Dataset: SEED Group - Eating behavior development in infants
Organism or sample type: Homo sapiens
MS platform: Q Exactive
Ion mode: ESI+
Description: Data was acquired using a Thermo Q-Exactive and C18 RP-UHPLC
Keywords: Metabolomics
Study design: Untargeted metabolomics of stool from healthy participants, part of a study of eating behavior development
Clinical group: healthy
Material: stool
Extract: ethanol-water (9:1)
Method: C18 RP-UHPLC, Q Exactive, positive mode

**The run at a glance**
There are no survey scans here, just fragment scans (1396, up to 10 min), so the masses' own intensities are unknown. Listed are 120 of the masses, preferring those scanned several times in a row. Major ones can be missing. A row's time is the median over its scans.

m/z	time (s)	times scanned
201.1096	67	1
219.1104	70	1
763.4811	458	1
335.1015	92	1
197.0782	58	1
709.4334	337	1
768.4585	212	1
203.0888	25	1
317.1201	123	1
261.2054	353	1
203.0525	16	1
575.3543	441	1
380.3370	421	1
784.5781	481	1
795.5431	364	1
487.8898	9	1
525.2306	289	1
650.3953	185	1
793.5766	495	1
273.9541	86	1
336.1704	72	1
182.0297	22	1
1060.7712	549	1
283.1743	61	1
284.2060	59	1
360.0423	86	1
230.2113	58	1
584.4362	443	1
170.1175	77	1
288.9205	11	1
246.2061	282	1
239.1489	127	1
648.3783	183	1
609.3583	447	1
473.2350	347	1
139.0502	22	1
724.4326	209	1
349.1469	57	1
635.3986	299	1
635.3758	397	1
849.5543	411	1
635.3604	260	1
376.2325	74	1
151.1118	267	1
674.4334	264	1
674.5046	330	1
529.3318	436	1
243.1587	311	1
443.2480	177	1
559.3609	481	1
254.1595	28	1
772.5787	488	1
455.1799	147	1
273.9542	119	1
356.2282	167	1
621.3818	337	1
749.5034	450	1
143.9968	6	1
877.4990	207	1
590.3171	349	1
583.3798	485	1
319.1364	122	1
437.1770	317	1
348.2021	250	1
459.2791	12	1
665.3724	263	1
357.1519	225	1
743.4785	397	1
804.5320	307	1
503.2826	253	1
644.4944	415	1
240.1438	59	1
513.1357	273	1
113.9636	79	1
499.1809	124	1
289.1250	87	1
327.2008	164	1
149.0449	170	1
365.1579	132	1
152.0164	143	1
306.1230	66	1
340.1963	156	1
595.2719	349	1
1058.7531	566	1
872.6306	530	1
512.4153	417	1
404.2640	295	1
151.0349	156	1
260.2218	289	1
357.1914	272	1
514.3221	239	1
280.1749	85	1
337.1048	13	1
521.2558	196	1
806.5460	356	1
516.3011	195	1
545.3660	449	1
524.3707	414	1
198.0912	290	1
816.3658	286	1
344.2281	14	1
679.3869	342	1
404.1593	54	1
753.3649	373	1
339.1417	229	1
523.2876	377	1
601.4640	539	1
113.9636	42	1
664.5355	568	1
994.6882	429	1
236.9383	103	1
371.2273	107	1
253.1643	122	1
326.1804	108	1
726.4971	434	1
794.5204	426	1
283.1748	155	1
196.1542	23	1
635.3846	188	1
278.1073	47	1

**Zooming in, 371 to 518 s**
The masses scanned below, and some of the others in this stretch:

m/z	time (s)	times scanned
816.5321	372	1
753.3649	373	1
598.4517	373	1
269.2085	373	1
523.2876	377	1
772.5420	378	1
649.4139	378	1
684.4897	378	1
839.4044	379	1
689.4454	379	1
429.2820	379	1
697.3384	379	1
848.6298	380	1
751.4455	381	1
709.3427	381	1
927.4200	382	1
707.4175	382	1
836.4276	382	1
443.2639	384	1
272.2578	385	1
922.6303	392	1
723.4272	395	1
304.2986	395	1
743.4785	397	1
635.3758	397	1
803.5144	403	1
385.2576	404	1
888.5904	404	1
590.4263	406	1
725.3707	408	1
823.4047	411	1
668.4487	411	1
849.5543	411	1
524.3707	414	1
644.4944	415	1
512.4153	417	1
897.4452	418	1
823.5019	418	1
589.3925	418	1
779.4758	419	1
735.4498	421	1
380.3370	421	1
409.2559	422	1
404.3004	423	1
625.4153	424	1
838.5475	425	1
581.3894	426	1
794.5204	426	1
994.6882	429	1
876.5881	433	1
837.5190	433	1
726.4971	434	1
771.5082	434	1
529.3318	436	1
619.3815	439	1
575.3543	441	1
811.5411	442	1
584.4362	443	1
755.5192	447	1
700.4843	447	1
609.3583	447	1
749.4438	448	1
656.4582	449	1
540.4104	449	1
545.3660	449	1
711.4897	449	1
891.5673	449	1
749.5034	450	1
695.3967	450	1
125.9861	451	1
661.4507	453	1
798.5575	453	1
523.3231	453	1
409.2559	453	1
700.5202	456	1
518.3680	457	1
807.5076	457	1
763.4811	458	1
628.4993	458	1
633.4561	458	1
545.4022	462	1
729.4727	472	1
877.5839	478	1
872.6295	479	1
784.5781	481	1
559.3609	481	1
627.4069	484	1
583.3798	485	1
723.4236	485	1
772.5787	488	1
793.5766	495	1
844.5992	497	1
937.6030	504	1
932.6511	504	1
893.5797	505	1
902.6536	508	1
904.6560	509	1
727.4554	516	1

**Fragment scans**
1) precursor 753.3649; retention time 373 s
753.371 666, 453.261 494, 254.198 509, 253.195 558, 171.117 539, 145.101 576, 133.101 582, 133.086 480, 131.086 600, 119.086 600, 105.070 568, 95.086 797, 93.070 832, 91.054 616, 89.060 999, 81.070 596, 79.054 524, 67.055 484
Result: Formula candidates: C33H57N2O17+, score 0.39. By mass alone: 171.117 C13H15+, 145.101 C11H13+, 131.086 C10H11+, 119.086 C9H11+, 105.070 C8H9+, 95.086 C7H11+, 93.070 C7H9+, 91.054 C7H7+, 89.060 C4H9O2+, 81.070 C6H9+, 79.054 C6H7+, 67.055 C5H7+.

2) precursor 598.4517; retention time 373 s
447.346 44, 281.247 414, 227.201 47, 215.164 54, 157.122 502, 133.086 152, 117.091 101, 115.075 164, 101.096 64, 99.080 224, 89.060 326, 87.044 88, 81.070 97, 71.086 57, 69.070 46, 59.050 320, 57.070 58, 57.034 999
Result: C30H64NO10+; most likely C30H60O10 as [M+NH4]+. No structure assigned. Confidence 0.81.
Structure candidates for C30H60O10 [M+NH4]+, most likely first:
C=CCOCC(C)OCC(C)OCC(C)OCC(C)OCC(C)OCC(C)OCC(C)OCC(C)OCC(C)O (in silico), p=7%
C=CCOC(C)COC(C)COC(C)COC(C)COC(C)COC(C)COC(C)COC(C)COC(C)CO (in silico), p=4%
other, p=89%
Annotated peaks:
57.034 C3H5O+
57.070 C4H9+
59.050 C3H7O+
69.070 C5H9+
71.086 C5H11+
81.070 C6H9+
87.044 C4H7O2+
89.060 C4H9O2+
99.080 C6H11O+
101.096 C6H13O+
115.075 C6H11O2+
117.091 C6H13O2+
157.122 C9H17O2+
215.164 C12H23O3+
227.201 C14H27O2+
281.247 C18H33O2+

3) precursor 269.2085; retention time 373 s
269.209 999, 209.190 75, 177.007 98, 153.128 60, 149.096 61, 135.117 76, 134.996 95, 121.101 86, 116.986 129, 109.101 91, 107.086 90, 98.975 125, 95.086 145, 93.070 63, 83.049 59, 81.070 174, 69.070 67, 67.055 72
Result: [M+Na]+ of C14H30O3; a weak lead is 2-(2-decoxyethoxy)ethanol, CCCCCCCCCCOCCOCCO or something close to it. Confidence 0.63. Likely class: Organooxygen compounds. This ion alone may not settle the call.
Annotated peaks:
67.055 C5H7+
69.070 C5H9+
81.070 C6H9+
83.049 C5H7O+
93.070 C7H9+
95.086 C7H11+
107.086 C8H11+
109.101 C8H13+
121.101 C9H13+
135.117 C10H15+
209.190 C14H25O+
269.209 C14H30NaO3+ (precursor)

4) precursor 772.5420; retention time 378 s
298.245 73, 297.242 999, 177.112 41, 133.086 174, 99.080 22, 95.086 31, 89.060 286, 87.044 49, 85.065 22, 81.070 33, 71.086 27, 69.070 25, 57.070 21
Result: C38H78NO14+; most likely C38H74O14 as [M+NH4]+. No structure assigned. Confidence 0.87.
Structure candidates for C38H74O14 [M+NH4]+, most likely first:
O=C(O)CCCCCCCCCCCCCCCCC(=O)OCCOCCOCCOCCOCCOCCOCCOCCOCCOCCO (in silico), p=5%
O=CCCCCCCCCCCCCCCC(=O)OCCOCCOCCOCCOCCOCCOCCOCCOCCOCCOCCO (in silico), p=5%
other, p=90%
Annotated peaks:
87.044 C4H7O2+
89.060 C4H9O2+
177.112 C8H17O4+
297.242 C18H33O3+

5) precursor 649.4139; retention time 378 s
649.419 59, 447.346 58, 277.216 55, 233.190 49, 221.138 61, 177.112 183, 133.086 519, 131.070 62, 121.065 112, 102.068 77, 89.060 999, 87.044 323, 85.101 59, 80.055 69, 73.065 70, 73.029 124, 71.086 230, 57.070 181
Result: C31H62NaO12+; most likely C31H62O12 as [M+Na]+. No structure assigned. This ion alone may not settle the call. Confidence 0.83.
Annotated peaks:
57.070 C4H9+
71.086 C5H11+
73.029 C3H5O2+
73.065 C4H9O+
85.101 C6H13+
87.044 C4H7O2+
89.060 C4H9O2+
121.065 C8H9O+
131.070 C6H11O3+
177.112 C8H17O4+
221.138 C10H21O5+
233.190 C16H25O+
277.216 C18H29O2+
447.346 C28H47O4+
649.419 C31H62NaO12+ (precursor)

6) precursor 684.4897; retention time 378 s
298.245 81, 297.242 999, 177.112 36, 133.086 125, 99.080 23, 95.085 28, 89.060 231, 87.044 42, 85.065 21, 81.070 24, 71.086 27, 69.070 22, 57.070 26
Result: C34H70NO12+; most likely C34H66O12 as [M+NH4]+. No structure assigned. Confidence 0.79.
Annotated peaks:
87.044 C4H7O2+
89.060 C4H9O2+
297.242 C18H33O3+

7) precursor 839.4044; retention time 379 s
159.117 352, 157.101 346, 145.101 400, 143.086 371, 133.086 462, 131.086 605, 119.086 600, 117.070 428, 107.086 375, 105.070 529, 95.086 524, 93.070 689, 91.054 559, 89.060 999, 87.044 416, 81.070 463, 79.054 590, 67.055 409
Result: By mass alone: 159.117 C12H15+, 157.101 C12H13+, 145.101 C11H13+, 143.086 C11H11+, 131.086 C10H11+, 119.086 C9H11+, 117.070 C9H9+, 107.086 C8H11+, 105.070 C8H9+, 95.086 C7H11+, 93.070 C7H9+, 91.054 C7H7+, 89.060 C4H9O2+, 87.044 C4H7O2+, 81.070 C6H9+, 79.054 C6H7+, 67.055 C5H7+.

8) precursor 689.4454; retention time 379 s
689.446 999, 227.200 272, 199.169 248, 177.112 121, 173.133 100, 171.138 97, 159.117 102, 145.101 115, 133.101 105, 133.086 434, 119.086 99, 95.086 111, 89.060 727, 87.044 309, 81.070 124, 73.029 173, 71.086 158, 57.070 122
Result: Comes out with scan 6, and together they fit one molecule, C34H66O12, as [M+NH4]+ there and [M+Na]+ here. The ion is then C34H66NaO12+.
Annotated peaks:
57.070 C4H9+
71.086 C5H11+
73.029 C3H5O2+
81.070 C6H9+
87.044 C4H7O2+
89.060 C4H9O2+
95.086 C7H11+
119.086 C9H11+
145.101 C11H13+
159.117 C12H15+
171.138 C10H19O2+
173.133 C13H17+
177.112 C8H17O4+
199.169 C12H23O2+
227.200 C14H27O2+
689.446 C34H66NaO12+ (precursor)

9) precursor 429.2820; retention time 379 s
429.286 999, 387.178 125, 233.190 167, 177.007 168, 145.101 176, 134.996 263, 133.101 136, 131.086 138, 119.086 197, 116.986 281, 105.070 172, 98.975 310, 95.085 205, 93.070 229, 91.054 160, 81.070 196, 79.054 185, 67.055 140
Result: By mass alone: 145.101 C11H13+, 131.086 C10H11+, 119.086 C9H11+, 105.070 C8H9+, 95.085 C7H11+, 93.070 C7H9+, 91.054 C7H7+, 81.070 C6H9+, 79.054 C6H7+, 67.055 C5H7+.

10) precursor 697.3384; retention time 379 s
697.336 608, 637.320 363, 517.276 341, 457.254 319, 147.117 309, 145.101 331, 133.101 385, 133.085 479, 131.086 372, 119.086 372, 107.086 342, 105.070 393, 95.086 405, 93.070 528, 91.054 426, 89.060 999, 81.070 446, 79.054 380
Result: Formula candidates: C30H53N2O16+, score 0.31; C42H49O9+, score 0.16. Precursor loses C2H4O2 to 637.320, C6H12O6 to 517.276. By mass alone: 147.117 C11H15+, 145.101 C11H13+, 131.086 C10H11+, 119.086 C9H11+, 107.086 C8H11+, 105.070 C8H9+, 95.086 C7H11+, 93.070 C7H9+, 91.054 C7H7+, 89.060 C4H9O2+, 81.070 C6H9+, 79.054 C6H7+.

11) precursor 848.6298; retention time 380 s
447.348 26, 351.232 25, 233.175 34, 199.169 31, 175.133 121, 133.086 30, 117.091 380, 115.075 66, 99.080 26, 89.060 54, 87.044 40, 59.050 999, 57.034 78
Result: Likely CC(O)COC(C)COC(C)COC(C)COC(C)COC(C)COC(C)COC(C)COC(C)COC(C)COC(C)COC(C)COC(C)COC(C)CO (C42H86O15, [M+NH4]+). Confidence 0.78. Likely class: Organooxygen compounds.
Structure candidates for C42H86O15 [M+NH4]+, most likely first:
CC(O)COC(C)COC(C)COC(C)COC(C)COC(C)COC(C)COC(C)COC(C)COC(C)COC(C)COC(C)COC(C)COC(C)CO, p=78%
other, p=22%
Annotated peaks:
57.034 C3H5O+
59.050 C3H7O+
87.044 C4H7O2+
89.060 C4H9O2+ (*COC(C)CO)
115.075 C6H11O2+
117.091 C6H13O2+
175.133 C9H19O3+

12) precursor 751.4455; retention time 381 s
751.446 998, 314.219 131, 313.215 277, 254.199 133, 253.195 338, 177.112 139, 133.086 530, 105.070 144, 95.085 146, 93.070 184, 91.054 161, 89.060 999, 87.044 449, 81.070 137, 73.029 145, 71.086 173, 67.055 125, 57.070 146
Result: By mass alone: 105.070 C8H9+, 95.085 C7H11+, 93.070 C7H9+, 91.054 C7H7+, 89.060 C4H9O2+, 87.044 C4H7O2+, 81.070 C6H9+, 73.029 C3H5O2+, 71.086 C5H11+, 67.055 C5H7+, 57.070 C4H9+.

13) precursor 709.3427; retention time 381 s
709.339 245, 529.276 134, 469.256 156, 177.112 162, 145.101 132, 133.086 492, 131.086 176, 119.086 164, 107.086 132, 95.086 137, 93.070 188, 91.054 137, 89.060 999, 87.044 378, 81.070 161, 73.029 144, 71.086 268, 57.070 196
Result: By mass alone: 145.101 C11H13+, 131.086 C10H11+, 119.086 C9H11+, 107.086 C8H11+, 95.086 C7H11+, 93.070 C7H9+, 91.054 C7H7+, 89.060 C4H9O2+, 87.044 C4H7O2+, 81.070 C6H9+, 73.029 C3H5O2+, 71.086 C5H11+, 57.070 C4H9+.

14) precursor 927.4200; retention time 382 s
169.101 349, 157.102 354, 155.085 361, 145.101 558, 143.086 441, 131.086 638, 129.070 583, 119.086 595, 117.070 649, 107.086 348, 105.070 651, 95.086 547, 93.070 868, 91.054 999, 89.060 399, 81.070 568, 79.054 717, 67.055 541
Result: By mass alone: 169.101 C13H13+, 157.102 C12H13+, 155.085 C12H11+, 145.101 C11H13+, 143.086 C11H11+, 131.086 C10H11+, 129.070 C10H9+, 119.086 C9H11+, 117.070 C9H9+, 107.086 C8H11+, 105.070 C8H9+, 95.086 C7H11+, 93.070 C7H9+, 91.054 C7H7+, 89.060 C4H9O2+, 81.070 C6H9+, 79.054 C6H7+, 67.055 C5H7+.

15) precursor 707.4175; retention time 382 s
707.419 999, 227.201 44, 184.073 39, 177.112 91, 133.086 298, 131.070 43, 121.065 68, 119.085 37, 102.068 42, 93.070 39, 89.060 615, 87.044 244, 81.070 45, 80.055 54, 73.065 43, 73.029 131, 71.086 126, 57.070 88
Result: Formula candidates: C42H59O9+, score 0.10. By mass alone: 131.070 C6H11O3+, 121.065 C8H9O+, 119.085 C9H11+, 93.070 C7H9+, 89.060 C4H9O2+, 87.044 C4H7O2+, 81.070 C6H9+, 73.065 C4H9O+, 73.029 C3H5O2+, 71.086 C5H11+, 57.070 C4H9+.

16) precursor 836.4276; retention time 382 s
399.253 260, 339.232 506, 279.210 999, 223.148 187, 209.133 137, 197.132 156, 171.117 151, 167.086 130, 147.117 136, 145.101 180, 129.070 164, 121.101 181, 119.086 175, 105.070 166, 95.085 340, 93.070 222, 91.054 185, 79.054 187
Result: By mass alone: 171.117 C13H15+, 147.117 C11H15+, 145.101 C11H13+, 129.070 C10H9+, 121.101 C9H13+, 119.086 C9H11+, 105.070 C8H9+, 95.085 C7H11+, 93.070 C7H9+, 91.054 C7H7+, 79.054 C6H7+.

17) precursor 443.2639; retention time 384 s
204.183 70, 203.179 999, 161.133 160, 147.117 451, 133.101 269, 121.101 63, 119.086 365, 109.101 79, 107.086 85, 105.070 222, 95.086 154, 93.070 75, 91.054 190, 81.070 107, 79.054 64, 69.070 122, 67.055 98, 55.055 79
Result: C23H39O8+; most likely C23H38O8 as [M+H]+. No structure assigned. Confidence 0.78.
Structure candidates for C23H38O8 [M+H]+, most likely first:
Cochliobolin E, CC(=O)OCC1C2C(COC3OC(CO)C(O)C(O)C3O)=C(C)C1(C)CCC2C(C)C, p=20%
other, p=80%
Annotated peaks:
55.055 C4H7+
67.055 C5H7+
69.070 C5H9+
79.054 C6H7+
81.070 C6H9+
91.054 C7H7+
93.070 C7H9+
95.086 C7H11+
105.070 C8H9+
107.086 C8H11+
109.101 C8H13+
119.086 C9H11+
121.101 C9H13+
147.117 C11H15+
161.133 C12H17+
203.179 C15H23+

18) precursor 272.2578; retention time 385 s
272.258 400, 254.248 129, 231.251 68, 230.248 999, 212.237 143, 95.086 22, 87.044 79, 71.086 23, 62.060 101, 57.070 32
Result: [M+H]+ of C16H33NO2; a weak lead is N-dodecyl-N-(2-hydroxyethyl)acetamide, CCCCCCCCCCCCN(CCO)C(C)=O or something close to it. Confidence 0.69. Likely class: Carboxylic acids and derivatives.
Annotated peaks:
62.060 C2H8NO+
87.044 C4H7O2+ loss of C12H27N
212.237 C14H30N+ loss of C2H4O2
230.248 C14H32NO+ loss of C2H2O
254.248 C16H32NO+ loss of H2O
272.258 C16H34NO2+ (precursor)

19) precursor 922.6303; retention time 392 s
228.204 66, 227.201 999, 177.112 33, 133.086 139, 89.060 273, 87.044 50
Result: [M+NH4]+ of C44H88O18; a weak lead is CCCCCCCCCCCC(=O)OCCOCCOCCOCCOCCOCCOCCOCCOCCOCCOCCOCCOCCOCCOCCOCCO or something close to it. Confidence 0.53.
Annotated peaks:
87.044 C4H7O2+
89.060 C4H9O2+
227.201 C14H27O2+

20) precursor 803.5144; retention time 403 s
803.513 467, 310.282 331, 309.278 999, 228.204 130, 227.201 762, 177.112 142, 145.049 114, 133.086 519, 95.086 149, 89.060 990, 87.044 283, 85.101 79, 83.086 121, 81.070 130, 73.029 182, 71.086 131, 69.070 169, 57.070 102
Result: By mass alone: 95.086 C7H11+, 89.060 C4H9O2+, 87.044 C4H7O2+, 85.101 C6H13+, 83.086 C6H11+, 81.070 C6H9+, 73.029 C3H5O2+, 71.086 C5H11+, 69.070 C5H9+, 57.070 C4H9+.

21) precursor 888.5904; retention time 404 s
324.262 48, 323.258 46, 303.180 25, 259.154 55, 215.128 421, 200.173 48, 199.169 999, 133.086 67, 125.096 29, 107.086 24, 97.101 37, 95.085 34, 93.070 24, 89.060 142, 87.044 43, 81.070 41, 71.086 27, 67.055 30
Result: By mass alone: 89.060 C4H9O2+.

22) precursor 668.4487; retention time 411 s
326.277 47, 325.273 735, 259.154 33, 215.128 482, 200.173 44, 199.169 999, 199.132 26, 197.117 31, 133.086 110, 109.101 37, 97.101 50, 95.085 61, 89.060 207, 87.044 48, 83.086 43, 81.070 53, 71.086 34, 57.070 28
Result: Formula candidates: C35H62N3O9+, score 0.49. By mass alone: 97.101 C7H13+, 95.085 C7H11+, 89.060 C4H9O2+, 81.070 C6H9+.

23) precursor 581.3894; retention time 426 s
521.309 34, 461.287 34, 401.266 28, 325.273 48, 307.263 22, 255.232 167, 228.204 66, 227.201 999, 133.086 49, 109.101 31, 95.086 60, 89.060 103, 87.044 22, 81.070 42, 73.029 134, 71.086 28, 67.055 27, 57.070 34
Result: C29H57O11+; most likely C29H56O11 as [M+H]+. No structure assigned. Confidence 0.76.
Structure candidates for C29H56O11 [M+H]+, most likely first:
CCCCCCCCCCCC(=O)OCCOCCOCCOCCOCCOCCOCCOCCC(=O)O, p=35%
CCCCCCCCCCCC(=O)OCCOCCOCCOCCOCCOCCOCCOCC(=O)OC, p=14%
other, p=51%
Annotated peaks:
73.029 C3H5O2+
81.070 C6H9+
89.060 C4H9O2+
95.086 C7H11+
227.201 C14H27O2+
255.232 C16H31O2+
325.273 C20H37O3+

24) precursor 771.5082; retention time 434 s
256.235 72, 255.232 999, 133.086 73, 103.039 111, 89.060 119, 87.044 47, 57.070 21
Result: Best ion formula, uncertain: C38H75O15+. Confidence 0.60.
Structure candidates for C38H74O15 [M+H]+, most likely first:
CCCCCCCCCCCCCC(=O)OCCOCCOCCOCCOCCOCCOCCOCCOCCOCCOCCOCC(=O)O (in silico), p=19%
other, p=81%
Annotated peaks:
87.044 C4H7O2+
89.060 C4H9O2+
103.039 C4H7O3+
255.232 C16H31O2+

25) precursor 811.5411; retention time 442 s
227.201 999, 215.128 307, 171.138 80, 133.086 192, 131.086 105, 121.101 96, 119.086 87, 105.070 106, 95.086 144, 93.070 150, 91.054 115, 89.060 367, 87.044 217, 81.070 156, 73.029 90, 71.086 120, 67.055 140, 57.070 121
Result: Best ion formula, uncertain: C41H79O15+. This ion alone may not settle the call. Confidence 0.69.
Annotated peaks:
57.070 C4H9+
67.055 C5H7+
71.086 C5H11+
73.029 C3H5O2+
81.070 C6H9+
87.044 C4H7O2+
89.060 C4H9O2+
91.054 C7H7+
93.070 C7H9+
95.086 C7H11+
105.070 C8H9+
119.086 C9H11+
121.101 C9H13+
131.086 C10H11+
171.138 C10H19O2+
215.128 C11H19O4+
227.201 C14H27O2+

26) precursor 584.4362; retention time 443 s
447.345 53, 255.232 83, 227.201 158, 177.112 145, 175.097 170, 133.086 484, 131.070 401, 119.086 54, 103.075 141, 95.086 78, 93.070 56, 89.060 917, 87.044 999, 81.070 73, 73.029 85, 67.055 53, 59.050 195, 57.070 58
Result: C29H62NO10+; most likely C29H58O10 as [M+NH4]+. No structure assigned. Confidence 0.95.
Annotated peaks:
57.070 C4H9+
59.050 C3H7O+
67.055 C5H7+
73.029 C3H5O2+
81.070 C6H9+
87.044 C4H7O2+
89.060 C4H9O2+
93.070 C7H9+
95.086 C7H11+
103.075 C5H11O2+
119.086 C9H11+
131.070 C6H11O3+
175.097 C8H15O4+
177.112 C8H17O4+
227.201 C14H27O2+
255.232 C16H31O2+

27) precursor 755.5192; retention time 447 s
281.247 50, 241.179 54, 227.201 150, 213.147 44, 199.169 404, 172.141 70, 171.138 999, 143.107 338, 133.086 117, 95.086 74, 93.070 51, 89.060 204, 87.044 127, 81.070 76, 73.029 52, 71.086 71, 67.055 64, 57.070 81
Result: By mass alone: 171.138 C10H19O2+, 143.107 C8H15O2+, 95.086 C7H11+, 93.070 C7H9+, 89.060 C4H9O2+, 87.044 C4H7O2+, 81.070 C6H9+, 73.029 C3H5O2+, 71.086 C5H11+, 67.055 C5H7+, 57.070 C4H9+.

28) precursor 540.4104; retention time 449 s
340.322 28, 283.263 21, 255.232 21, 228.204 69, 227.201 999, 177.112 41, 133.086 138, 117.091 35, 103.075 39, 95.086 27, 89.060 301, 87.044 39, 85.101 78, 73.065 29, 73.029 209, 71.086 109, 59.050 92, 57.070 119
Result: C27H58NO9+; most likely C27H54O9 as [M+NH4]+. No structure assigned. Confidence 0.94.
Annotated peaks:
57.070 C4H9+
59.050 C3H7O+
71.086 C5H11+
73.029 C3H5O2+
85.101 C6H13+
89.060 C4H9O2+
177.112 C8H17O4+
227.201 C14H27O2+

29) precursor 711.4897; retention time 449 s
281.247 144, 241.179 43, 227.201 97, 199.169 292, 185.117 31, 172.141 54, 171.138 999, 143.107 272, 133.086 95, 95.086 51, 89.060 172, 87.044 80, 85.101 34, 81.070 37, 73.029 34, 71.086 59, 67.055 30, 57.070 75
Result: Best ion formula, uncertain: C36H71O13+. This ion alone may not settle the call. Confidence 0.60.
Annotated peaks:
57.070 C4H9+
71.086 C5H11+
87.044 C4H7O2+
89.060 C4H9O2+
95.086 C7H11+
143.107 C8H15O2+
171.138 C10H19O2+
199.169 C12H23O2+
227.201 C14H27O2+
241.179 C14H25O3+
281.247 C18H33O2+

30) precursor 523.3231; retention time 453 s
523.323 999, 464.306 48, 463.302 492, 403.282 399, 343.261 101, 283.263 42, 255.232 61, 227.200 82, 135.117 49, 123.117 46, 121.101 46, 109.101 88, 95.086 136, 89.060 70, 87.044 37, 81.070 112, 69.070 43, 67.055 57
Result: C27H48NaO8+; most likely C27H48O8 as [M+Na]+. No structure assigned. Confidence 0.98.
Structure candidates for C27H48O8 [M+Na]+, most likely first:
2,3-diacetyloxypropyl 12-acetyloxyoctadecanoate, CCCCCCC(CCCCCCCCCCC(=O)OCC(COC(C)=O)OC(C)=O)OC(C)=O, p=12%
other, p=88%
Annotated peaks:
67.055 C5H7+
69.070 C5H9+
81.070 C6H9+
87.044 C4H7O2+
95.086 C7H11+
109.101 C8H13+
121.101 C9H13+
123.117 C9H15+
135.117 C10H15+
227.200 C14H27O2+
255.232 C16H31O2+
283.263 C18H35O2+
343.261 C21H36NaO2+ loss of C6H12O6
403.282 C23H40NaO4+ loss of C4H8O4
463.302 C25H44NaO6+ loss of C2H4O2
523.323 C27H48NaO8+ (precursor)

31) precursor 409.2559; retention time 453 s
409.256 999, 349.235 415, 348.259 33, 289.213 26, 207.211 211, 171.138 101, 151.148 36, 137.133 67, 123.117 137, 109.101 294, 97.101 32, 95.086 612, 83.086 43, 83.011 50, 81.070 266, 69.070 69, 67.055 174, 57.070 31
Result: C21H38NaO6+; most likely C21H38O6 as [M+Na]+. No structure assigned. Confidence 0.99.
Structure candidates for C21H38O6 [M+Na]+, most likely first:
(2,3-diacetyloxy-4-methyltetradecyl) acetate, CCCCCCCCCCC(C)C(OC(C)=O)C(COC(C)=O)OC(C)=O, p=5%
(6,10-diacetyloxy-3,7,11-trimethyldodecyl) acetate, CC(=O)OCCC(C)CCC(OC(C)=O)C(C)CCC(OC(C)=O)C(C)C, p=5%
CCCCCCCCCCCCC(OC(C)=O)C(COC(C)=O)OC(C)=O (in silico), p=4%
other, p=86%
Annotated peaks:
57.070 C4H9+
67.055 C5H7+
69.070 C5H9+
81.070 C6H9+
83.011 C2H4NaO2+
83.086 C6H11+
95.086 C7H11+
97.101 C7H13+
109.101 C8H13+
123.117 C9H15+
137.133 C10H17+
151.148 C11H19+
171.138 C10H19O2+
207.211 C15H27+
289.213 C17H30NaO2+ loss of C4H8O4
349.235 C19H34NaO4+ loss of C2H4O2
409.256 C21H38NaO6+ (precursor)

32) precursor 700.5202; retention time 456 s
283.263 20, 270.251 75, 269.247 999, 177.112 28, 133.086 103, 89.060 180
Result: C35H74NO12+; most likely C35H70O12 as [M+NH4]+. No structure assigned. Confidence 0.92. Likely class: Fatty Acyls.
Structure candidates for C35H70O12 [M+NH4]+, most likely first:
CCCCCCCCCCCCCCC(=O)OCCOCCOCCOCCOCCOCCOCCOCCOCCOCCO (in silico), p=16%
CC(C)CCCCCCCCCCCC(=O)OCCOCCOCCOCCOCCOCCOCCOCCOCCOCCO (in silico), p=3%
other, p=81%
Annotated peaks:
89.060 C4H9O2+
269.247 C17H33O2+

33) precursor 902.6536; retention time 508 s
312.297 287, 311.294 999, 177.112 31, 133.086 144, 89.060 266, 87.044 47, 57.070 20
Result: By mass alone: 89.060 C4H9O2+.

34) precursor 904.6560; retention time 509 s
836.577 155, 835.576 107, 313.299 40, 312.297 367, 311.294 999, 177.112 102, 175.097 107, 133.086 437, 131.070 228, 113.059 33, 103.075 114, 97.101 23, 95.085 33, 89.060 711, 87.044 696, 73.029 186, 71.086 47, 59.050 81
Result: By mass alone: 131.070 C6H11O3+, 103.075 C5H11O2+, 89.060 C4H9O2+, 87.044 C4H7O2+, 73.029 C3H5O2+, 59.050 C3H7O+.

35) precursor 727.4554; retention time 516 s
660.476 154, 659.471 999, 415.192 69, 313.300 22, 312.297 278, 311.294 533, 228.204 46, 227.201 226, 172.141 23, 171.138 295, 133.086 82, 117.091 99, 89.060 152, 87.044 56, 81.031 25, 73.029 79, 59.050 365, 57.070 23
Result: By mass alone: 171.138 C10H19O2+, 117.091 C6H13O2+, 89.060 C4H9O2+, 87.044 C4H7O2+, 73.029 C3H5O2+, 59.050 C3H7O+.

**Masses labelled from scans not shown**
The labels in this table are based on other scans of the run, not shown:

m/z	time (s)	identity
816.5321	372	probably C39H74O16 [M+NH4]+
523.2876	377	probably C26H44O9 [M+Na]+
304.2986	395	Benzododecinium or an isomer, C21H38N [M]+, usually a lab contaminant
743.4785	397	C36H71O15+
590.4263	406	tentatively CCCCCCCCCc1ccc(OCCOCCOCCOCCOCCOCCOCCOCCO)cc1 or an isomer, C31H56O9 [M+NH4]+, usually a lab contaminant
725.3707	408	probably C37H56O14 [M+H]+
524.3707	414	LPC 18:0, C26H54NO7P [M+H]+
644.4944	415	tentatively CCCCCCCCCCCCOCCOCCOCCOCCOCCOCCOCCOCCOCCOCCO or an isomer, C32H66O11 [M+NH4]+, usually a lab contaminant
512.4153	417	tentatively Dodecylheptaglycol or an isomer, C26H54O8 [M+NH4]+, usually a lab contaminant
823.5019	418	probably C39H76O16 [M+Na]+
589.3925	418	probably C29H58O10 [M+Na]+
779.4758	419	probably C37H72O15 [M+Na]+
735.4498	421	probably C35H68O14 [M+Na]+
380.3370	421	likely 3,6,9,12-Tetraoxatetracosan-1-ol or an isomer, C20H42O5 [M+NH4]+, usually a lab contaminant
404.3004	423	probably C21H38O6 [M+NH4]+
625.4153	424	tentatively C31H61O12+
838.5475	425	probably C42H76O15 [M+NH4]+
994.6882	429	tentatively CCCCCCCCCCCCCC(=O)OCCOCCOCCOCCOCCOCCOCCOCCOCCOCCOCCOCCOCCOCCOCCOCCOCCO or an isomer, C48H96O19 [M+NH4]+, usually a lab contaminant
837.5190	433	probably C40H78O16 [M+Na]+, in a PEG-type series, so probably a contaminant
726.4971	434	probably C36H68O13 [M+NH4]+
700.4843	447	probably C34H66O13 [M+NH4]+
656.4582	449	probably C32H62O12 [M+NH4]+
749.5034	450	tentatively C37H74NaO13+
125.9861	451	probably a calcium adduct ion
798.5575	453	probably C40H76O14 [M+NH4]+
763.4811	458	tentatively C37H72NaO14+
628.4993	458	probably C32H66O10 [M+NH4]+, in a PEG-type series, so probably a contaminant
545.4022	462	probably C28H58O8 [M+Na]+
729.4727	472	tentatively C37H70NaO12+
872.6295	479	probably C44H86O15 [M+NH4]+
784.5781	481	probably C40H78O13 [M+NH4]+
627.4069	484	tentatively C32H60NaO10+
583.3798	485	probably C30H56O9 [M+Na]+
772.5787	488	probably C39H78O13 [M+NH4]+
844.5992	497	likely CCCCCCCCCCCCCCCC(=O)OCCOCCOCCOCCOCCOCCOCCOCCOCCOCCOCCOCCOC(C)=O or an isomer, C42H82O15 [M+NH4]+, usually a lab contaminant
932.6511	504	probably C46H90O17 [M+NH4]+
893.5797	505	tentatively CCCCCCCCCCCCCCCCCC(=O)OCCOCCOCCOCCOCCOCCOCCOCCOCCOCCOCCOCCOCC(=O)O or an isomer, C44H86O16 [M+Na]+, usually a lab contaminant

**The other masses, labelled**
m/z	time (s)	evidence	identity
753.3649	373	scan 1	unknown
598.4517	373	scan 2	probably C30H60O10 [M+NH4]+
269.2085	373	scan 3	tentatively 2-(2-decoxyethoxy)ethanol or an isomer, C14H30O3 [M+Na]+, usually a lab contaminant
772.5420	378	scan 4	probably C38H74O14 [M+NH4]+
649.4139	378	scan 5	probably C31H62O12 [M+Na]+
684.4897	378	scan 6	probably C34H66O12 [M+NH4]+
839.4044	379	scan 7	unknown
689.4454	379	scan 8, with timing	probably [M+Na]+ of the molecule that gives 684.4897 (C34H66O12)
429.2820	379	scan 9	unknown
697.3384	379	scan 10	unknown
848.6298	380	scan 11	likely CC(O)COC(C)COC(C)COC(C)COC(C)COC(C)COC(C)COC(C)COC(C)COC(C)COC(C)COC(C)COC(C)COC(C)CO, C42H86O15 [M+NH4]+, usually a lab contaminant
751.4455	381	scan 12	unknown
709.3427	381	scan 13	unknown
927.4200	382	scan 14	unknown
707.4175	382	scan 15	unknown
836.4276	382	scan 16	unknown
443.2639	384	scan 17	probably C23H38O8 [M+H]+
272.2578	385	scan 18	tentatively N-dodecyl-N-(2-hydroxyethyl)acetamide or an isomer, C16H33NO2 [M+H]+, usually a lab contaminant
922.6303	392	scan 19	tentatively CCCCCCCCCCCC(=O)OCCOCCOCCOCCOCCOCCOCCOCCOCCOCCOCCOCCOCCOCCOCCOCCO or an isomer, C44H88O18 [M+NH4]+, usually a lab contaminant
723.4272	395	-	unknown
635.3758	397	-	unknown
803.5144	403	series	likely an ethoxylated polymer, one of a series 44.026 Da apart in neutral mass
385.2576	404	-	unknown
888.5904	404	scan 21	unknown
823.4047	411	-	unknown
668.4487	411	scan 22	unknown
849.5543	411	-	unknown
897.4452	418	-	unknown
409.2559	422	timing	probably [M+Na]+ of the molecule that gives 404.3004 (C21H38O6)
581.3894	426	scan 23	probably C29H56O11 [M+H]+
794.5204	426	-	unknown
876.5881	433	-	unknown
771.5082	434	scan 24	tentatively C38H75O15+
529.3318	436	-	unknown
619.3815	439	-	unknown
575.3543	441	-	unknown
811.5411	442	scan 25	tentatively C41H79O15+
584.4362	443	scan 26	probably C29H58O10 [M+NH4]+
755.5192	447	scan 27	unknown
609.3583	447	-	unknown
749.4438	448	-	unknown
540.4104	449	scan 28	probably C27H54O9 [M+NH4]+
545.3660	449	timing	probably [M+Na]+ of the molecule that gives 540.4104 (C27H54O9)
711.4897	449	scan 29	tentatively C36H71O13+
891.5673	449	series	likely an ethoxylated polymer, one of a series 44.026 Da apart in neutral mass
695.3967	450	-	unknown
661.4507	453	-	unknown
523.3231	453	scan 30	probably C27H48O8 [M+Na]+
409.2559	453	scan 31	probably C21H38O6 [M+Na]+
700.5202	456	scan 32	probably C35H70O12 [M+NH4]+
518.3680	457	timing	probably [M+NH4]+ of the molecule that gives 523.3231 (C27H48O8)
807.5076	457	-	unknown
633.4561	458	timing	probably [M+Na]+ of the molecule that gives 628.4993 (C32H66O10), in a PEG-type series, so probably a contaminant
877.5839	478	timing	probably [M+Na]+ of the molecule that gives 872.6295 (C44H86O15)
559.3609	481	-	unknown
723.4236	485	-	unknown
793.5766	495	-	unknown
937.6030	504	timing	probably [M+Na]+ of the molecule that gives 932.6511 (C46H90O17)
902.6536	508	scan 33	unknown
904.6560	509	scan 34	unknown
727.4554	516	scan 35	unknown

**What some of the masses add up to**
- At 378 s, 2 masses probably come from one molecule, C34H66O12: 684.4897 [M+NH4]+ and 689.4454 [M+Na]+.
- At 423 s, 2 masses probably come from one molecule, C21H38O6: 404.3004 [M+NH4]+ and 409.2559 [M+Na]+.
- At 449 s, 2 masses probably come from one molecule, C27H54O9: 540.4104 [M+NH4]+ and 545.3660 [M+Na]+.
- At 453 s, 2 masses probably come from one molecule, C27H48O8: 523.3231 [M+Na]+ and 518.3680 [M+NH4]+.
- At 458 s, 2 masses probably come from one molecule, C32H66O10, in a PEG-type series, so probably a contaminant: 628.4993 [M+NH4]+ and 633.4561 [M+Na]+.
- At 479 s, 2 masses probably come from one molecule, C44H86O15: 872.6295 [M+NH4]+ and 877.5839 [M+Na]+.
- At 504 s, 2 masses probably come from one molecule, C46H90O17: 932.6511 [M+NH4]+ and 937.6030 [M+Na]+.